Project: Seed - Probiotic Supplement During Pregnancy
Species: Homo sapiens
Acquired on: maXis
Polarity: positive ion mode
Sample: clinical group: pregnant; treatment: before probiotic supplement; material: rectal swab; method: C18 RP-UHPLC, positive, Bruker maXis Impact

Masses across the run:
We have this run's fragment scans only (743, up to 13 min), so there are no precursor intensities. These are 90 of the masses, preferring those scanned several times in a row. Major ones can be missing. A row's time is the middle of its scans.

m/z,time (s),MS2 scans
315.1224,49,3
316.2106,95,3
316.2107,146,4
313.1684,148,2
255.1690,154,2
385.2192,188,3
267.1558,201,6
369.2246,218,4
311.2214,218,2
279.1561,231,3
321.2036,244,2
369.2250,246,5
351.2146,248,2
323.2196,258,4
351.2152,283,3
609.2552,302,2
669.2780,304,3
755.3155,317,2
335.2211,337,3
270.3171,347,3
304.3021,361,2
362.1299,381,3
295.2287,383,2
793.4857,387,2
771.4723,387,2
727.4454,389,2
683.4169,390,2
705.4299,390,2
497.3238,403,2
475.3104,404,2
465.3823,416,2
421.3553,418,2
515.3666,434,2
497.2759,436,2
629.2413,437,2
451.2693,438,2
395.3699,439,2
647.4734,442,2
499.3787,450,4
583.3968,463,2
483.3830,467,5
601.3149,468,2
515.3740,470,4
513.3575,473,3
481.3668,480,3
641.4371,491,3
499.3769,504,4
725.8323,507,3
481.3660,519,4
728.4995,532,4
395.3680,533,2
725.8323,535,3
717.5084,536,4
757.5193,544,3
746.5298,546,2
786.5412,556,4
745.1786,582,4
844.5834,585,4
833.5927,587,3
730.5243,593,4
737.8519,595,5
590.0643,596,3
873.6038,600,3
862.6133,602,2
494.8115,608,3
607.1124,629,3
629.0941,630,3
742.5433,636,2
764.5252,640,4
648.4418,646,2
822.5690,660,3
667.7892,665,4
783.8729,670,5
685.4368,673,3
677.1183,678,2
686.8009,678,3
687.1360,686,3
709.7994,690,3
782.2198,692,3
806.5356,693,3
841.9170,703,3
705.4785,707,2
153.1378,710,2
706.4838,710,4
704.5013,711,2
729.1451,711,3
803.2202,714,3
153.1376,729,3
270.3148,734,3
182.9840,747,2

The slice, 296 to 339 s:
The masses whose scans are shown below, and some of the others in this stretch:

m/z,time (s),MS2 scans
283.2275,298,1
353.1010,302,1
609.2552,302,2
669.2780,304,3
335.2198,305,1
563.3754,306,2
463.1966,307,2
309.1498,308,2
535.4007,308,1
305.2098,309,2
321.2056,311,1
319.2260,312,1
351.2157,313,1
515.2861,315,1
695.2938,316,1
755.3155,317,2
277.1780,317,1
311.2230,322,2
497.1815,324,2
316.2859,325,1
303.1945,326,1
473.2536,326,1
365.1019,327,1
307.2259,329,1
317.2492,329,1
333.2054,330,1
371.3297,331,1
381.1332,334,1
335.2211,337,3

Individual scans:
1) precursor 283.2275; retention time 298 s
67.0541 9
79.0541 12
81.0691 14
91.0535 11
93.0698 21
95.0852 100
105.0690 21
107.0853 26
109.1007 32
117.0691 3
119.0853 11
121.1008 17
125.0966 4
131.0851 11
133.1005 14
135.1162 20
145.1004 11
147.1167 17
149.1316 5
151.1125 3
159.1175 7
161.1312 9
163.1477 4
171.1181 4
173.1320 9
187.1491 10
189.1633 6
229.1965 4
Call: Ion formula C17H31O3+; adduct and structure open.
Fragment ions:
- 67.0541 = C5H7+
- 79.0541 = C6H7+
- 81.0691 = C6H9+
- 91.0535 = C7H7+
- 93.0698 = C7H9+
- 95.0852 = C7H11+
- 105.0690 = C8H9+
- 107.0853 = C8H11+
- 109.1007 = C8H13+
- 119.0853 = C9H11+
- 121.1008 = C9H13+
- 125.0966 = C8H13O+
- 131.0851 = C10H11+
- 133.1005 = C10H13+
- 135.1162 = C10H15+
- 145.1004 = C11H13+
- 147.1167 = C11H15+
- 149.1316 = C11H17+
- 187.1491 = C14H19+
- 189.1633 = C14H21+

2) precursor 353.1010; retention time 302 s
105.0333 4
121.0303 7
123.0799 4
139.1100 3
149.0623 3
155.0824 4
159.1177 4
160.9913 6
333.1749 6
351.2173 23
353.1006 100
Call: Ion formula probably C18H18NaO6+. A better scan would help confirm this.

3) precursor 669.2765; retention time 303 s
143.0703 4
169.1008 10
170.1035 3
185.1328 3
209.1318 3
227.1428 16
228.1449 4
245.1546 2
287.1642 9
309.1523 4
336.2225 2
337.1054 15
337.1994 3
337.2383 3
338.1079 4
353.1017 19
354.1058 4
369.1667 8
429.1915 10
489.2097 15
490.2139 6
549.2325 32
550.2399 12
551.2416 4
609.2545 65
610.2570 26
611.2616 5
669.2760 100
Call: C30H46NaO15+; most likely C30H46O15 as [M+Na]+. No structure assigned. A better scan would help confirm this.
Fragment ions:
- 143.0703 = C7H11O3+
- 169.1008 = C13H13+
- 185.1328 = C14H17+
- 227.1428 = C16H19O+
- 287.1642 = C18H23O3+
- 309.1523 = C13H25O8+
- 337.2383 = C20H33O4+
- 369.1667 = C20H26NaO5+
- 429.1915 = C17H33O12+
- 489.2097 = C24H34NaO9+
- 669.2760 = precursor

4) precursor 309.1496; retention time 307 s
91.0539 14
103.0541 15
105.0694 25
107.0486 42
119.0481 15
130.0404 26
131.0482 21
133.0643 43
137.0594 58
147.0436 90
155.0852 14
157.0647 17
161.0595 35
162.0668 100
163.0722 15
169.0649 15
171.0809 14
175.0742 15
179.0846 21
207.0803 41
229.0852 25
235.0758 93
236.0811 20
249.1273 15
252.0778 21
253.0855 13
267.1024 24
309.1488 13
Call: Ion formula probably C20H21O3+.
Fragment ions:
- 91.0539 = C7H7+
- 103.0541 = C8H7+
- 105.0694 = C8H9+
- 107.0486 = C7H7O+
- 119.0481 = C8H7O+
- 131.0482 = C9H7O+
- 133.0643 = C9H9O+
- 137.0594 = C8H9O2+
- 147.0436 = C9H7O2+
- 155.0852 = C12H11+
- 157.0647 = C11H9O+
- 161.0595 = C10H9O2+
- 169.0649 = C12H9O+
- 171.0809 = C12H11O+
- 175.0742 = C11H11O2+
- 179.0846 = C14H11+
- 207.0803 = C15H11O+
- 229.0852 = C14H13O3+
- 235.0758 = C16H11O2+
- 249.1273 = C18H17O+
- 253.0855 = C16H13O3+
- 267.1024 = C17H15O3+
- 309.1488 = precursor

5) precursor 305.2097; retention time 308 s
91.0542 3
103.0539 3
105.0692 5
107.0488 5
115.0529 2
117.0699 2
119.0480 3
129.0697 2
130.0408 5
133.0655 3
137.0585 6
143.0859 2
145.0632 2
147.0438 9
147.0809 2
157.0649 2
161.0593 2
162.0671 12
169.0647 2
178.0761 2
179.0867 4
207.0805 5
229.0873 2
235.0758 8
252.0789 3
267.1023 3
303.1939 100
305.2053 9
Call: Ranked ion formulas (unconfirmed): C19H29O3+, score 0.29.

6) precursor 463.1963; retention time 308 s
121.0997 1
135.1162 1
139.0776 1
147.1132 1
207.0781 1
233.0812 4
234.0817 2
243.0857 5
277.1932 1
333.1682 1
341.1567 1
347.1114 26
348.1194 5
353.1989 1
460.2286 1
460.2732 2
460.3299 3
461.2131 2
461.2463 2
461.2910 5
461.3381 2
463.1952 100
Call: Ion formula probably C22H32NaO9+.
Fragment ions:
- 233.0812 = C13H13O4+
- 243.0857 = C11H15O6+
- 347.1114 = C16H20NaO7+
- 463.1952 = precursor

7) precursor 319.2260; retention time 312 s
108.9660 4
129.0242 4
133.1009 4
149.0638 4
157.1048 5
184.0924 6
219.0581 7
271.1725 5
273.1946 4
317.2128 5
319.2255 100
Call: Ion formula probably C20H31O3+. A better scan would help confirm this.

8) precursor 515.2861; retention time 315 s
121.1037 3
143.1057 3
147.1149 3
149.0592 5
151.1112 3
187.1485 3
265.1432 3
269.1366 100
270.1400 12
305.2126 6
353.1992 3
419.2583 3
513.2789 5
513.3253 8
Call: Ranked ion formulas (unconfirmed): C26H43O10+, score 0.20.

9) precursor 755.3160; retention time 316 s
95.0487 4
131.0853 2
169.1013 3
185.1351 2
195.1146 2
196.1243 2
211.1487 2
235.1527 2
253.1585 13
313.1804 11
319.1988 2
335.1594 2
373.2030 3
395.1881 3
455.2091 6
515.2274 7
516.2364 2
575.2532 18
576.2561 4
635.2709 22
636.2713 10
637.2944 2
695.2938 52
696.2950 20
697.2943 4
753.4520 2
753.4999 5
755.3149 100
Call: Mass differences fit C2H4O2 to 695.2938, C6H12O6 to 575.2532. Ranked ion formulas (unconfirmed): C36H51O17+, score 0.15.

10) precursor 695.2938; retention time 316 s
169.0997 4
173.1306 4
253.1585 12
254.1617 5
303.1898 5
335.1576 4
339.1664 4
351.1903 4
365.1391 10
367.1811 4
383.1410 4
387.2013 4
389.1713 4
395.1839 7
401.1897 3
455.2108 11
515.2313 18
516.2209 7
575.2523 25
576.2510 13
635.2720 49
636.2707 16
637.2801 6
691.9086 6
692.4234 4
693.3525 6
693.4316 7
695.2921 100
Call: Mass differences fit C2H4O2 to 635.2720, C6H12O6 to 515.2313.

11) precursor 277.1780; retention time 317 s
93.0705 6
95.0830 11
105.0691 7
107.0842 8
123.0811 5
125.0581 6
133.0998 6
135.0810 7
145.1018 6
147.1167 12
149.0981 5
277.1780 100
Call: Ion formula probably C17H25O3+.
Fragment ions:
- 93.0705 = C7H9+
- 95.0830 = C7H11+
- 105.0691 = C8H9+
- 107.0842 = C8H11+
- 123.0811 = C8H11O+
- 125.0581 = C7H9O2+
- 133.0998 = C10H13+
- 135.0810 = C9H11O+
- 145.1018 = C11H13+
- 147.1167 = C11H15+
- 277.1780 = precursor
Structure candidates for C17H24O3 [M+H]+, most likely first:
- C=C(C)C1CCC2(C)CC(=O)C(OC(C)=O)C(C)=C2C1 0.17
- C=C(C)C1CC2(C)C(=O)C3(C)CC1C2CC3OC(C)=O 0.06
- C=C1CCC=C(C)C(=O)C(OC(C)=O)C2C1CC2(C)C 0.04
- none of these 0.73

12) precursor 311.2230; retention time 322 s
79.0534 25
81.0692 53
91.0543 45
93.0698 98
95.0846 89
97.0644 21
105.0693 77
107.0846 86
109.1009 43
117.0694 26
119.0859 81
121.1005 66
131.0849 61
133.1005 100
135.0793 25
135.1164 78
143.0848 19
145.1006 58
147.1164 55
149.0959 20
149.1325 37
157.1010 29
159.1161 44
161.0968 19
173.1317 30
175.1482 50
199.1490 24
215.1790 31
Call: Ion formula probably C18H31O4+.
Fragment ions:
- 79.0534 = C6H7+
- 81.0692 = C6H9+
- 91.0543 = C7H7+
- 93.0698 = C7H9+
- 95.0846 = C7H11+
- 97.0644 = C6H9O+
- 105.0693 = C8H9+
- 107.0846 = C8H11+
- 109.1009 = C8H13+
- 117.0694 = C9H9+
- 119.0859 = C9H11+
- 121.1005 = C9H13+
- 131.0849 = C10H11+
- 133.1005 = C10H13+
- 135.0793 = C9H11O+
- 135.1164 = C10H15+
- 143.0848 = C11H11+
- 145.1006 = C11H13+
- 147.1164 = C11H15+
- 149.0959 = C10H13O+
- 149.1325 = C11H17+
- 157.1010 = C12H13+
- 159.1161 = C12H15+
- 161.0968 = C11H13O+
- 175.1482 = C13H19+
- 199.1490 = C15H19+
- 215.1790 = C16H23+

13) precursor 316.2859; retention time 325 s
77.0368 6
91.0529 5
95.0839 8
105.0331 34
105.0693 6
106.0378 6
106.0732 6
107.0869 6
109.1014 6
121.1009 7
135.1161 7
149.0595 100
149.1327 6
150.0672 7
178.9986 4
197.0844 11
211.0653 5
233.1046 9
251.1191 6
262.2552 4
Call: Ion formula probably C18H38NO3+. A better scan would help confirm this.

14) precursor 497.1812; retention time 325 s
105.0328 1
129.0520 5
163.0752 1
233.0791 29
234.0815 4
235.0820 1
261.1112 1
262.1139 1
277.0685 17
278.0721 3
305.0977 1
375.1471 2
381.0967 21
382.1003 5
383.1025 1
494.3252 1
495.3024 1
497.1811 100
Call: C25H30NaO9+; most likely C25H30O9 as [M+Na]+. No structure assigned. Likely class: Benzene and substituted derivatives. A better scan would help confirm this.
Fragment ions:
- 261.1112 = C15H17O4+

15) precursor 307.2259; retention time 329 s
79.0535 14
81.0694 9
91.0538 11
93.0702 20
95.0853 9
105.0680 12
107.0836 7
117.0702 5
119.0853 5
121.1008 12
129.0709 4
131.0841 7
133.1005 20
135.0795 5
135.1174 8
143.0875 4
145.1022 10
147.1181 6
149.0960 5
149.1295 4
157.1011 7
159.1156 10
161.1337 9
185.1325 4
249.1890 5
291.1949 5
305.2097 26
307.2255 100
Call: C19H31O3+; most likely C19H30O3 as [M+H]+. No structure assigned.
Fragment ions:
- 79.0535 = C6H7+
- 81.0694 = C6H9+
- 91.0538 = C7H7+
- 93.0702 = C7H9+
- 95.0853 = C7H11+
- 105.0680 = C8H9+
- 107.0836 = C8H11+
- 117.0702 = C9H9+
- 119.0853 = C9H11+
- 121.1008 = C9H13+
- 129.0709 = C10H9+
- 131.0841 = C10H11+
- 133.1005 = C10H13+
- 135.0795 = C9H11O+
- 135.1174 = C10H15+
- 149.0960 = C10H13O+
- 157.1011 = C12H13+
- 159.1156 = C12H15+
- 291.1949 = C18H27O3+
- 307.2255 = precursor
Structure candidates for C19H30O3 [M+H]+, most likely first:
- Oxandrolone, CC12COC(=O)CC1CCC1C2CCC2(C)C1CCC2(C)O 0.48
- none of these 0.52

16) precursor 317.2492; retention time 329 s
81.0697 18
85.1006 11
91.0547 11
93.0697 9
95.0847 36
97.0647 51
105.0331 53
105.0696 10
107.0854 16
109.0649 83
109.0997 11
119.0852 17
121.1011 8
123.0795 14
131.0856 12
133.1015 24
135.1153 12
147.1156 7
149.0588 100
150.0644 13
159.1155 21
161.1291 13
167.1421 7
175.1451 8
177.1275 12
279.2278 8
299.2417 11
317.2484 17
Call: C21H33O2+; most likely C21H32O2 as [M+H]+. No structure assigned. Likely class: Steroids and steroid derivatives.
Fragment ions:
- 81.0697 = C6H9+
- 85.1006 = C6H13+
- 91.0547 = C7H7+
- 93.0697 = C7H9+
- 95.0847 = C7H11+
- 97.0647 = C6H9O+
- 105.0331 = C7H5O+
- 105.0696 = C8H9+
- 107.0854 = C8H11+
- 109.0649 = C7H9O+
- 109.0997 = C8H13+
- 119.0852 = C9H11+
- 121.1011 = C9H13+
- 123.0795 = C8H11O+
- 131.0856 = C10H11+
- 133.1015 = C10H13+
- 135.1153 = C10H15+
- 147.1156 = C11H15+
- 149.0588 = C9H9O2+
- 159.1155 = C12H15+
- 167.1421 = C11H19O+
- 175.1451 = C13H19+
- 177.1275 = C12H17O+
- 279.2278 = C18H31O2+
- 317.2484 = precursor
Structure candidates for C21H32O2 [M+H]+, most likely first:
- 20-hydroxypregn-4-en-3-one, CC(O)C1CCC2C3CCC4=CC(=O)CCC4(C)C3CCC12C 0.34
- Calusterone, CC1CC2=CC(=O)CCC2(C)C2CCC3(C)C(CCC3(C)O)C12 0.08
- C=C1CCC(O)CC1=CC=C1CCCC2(C)C1CCC2C(C)O 0.07
- CC1CC2=CC(=O)CCC2(C)C2CCC3(C)C(O)CCC3C12C 0.07
- Ethyltestosterone, CCC1(O)CCC2C3CCC4=CC(=O)CCC4(C)C3CCC21C 0.04
- none of these 0.40

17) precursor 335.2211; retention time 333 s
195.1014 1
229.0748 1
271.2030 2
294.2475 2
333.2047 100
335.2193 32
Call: Ion formula probably C20H31O4+.

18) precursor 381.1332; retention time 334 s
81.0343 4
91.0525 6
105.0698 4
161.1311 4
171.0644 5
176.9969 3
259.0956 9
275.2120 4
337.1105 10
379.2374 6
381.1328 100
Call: Ion formula probably C20H22NaO6+. A better scan would help confirm this.
Fragment ions:
- 81.0343 = C5H5O+
- 105.0698 = C8H9+
- 161.1311 = C12H17+
- 171.0644 = C8H11O4+
- 259.0956 = C15H15O4+
- 381.1328 = precursor

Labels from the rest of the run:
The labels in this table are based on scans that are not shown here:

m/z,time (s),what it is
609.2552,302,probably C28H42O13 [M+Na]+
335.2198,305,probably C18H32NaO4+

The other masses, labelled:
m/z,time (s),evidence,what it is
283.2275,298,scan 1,C17H31O3+
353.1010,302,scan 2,tentatively C18H18NaO6+
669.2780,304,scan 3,probably C30H46O15 [M+Na]+
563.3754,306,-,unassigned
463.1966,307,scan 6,tentatively C22H32NaO9+
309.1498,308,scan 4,tentatively C20H21O3+
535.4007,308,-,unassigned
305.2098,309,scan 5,unassigned
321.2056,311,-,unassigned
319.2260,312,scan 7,tentatively C20H31O3+
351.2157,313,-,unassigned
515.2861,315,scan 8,unassigned
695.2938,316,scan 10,unassigned
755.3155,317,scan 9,unassigned
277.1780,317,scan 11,tentatively C17H25O3+
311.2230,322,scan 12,tentatively C18H31O4+
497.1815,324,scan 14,probably C25H30O9 [M+Na]+
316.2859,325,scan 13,tentatively C18H38NO3+
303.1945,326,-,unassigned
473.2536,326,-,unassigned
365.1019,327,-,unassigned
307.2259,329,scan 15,probably C19H30O3 [M+H]+
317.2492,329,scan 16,probably C21H32O2 [M+H]+
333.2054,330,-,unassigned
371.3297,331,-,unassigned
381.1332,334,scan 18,tentatively C20H22NaO6+
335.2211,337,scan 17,tentatively C20H31O4+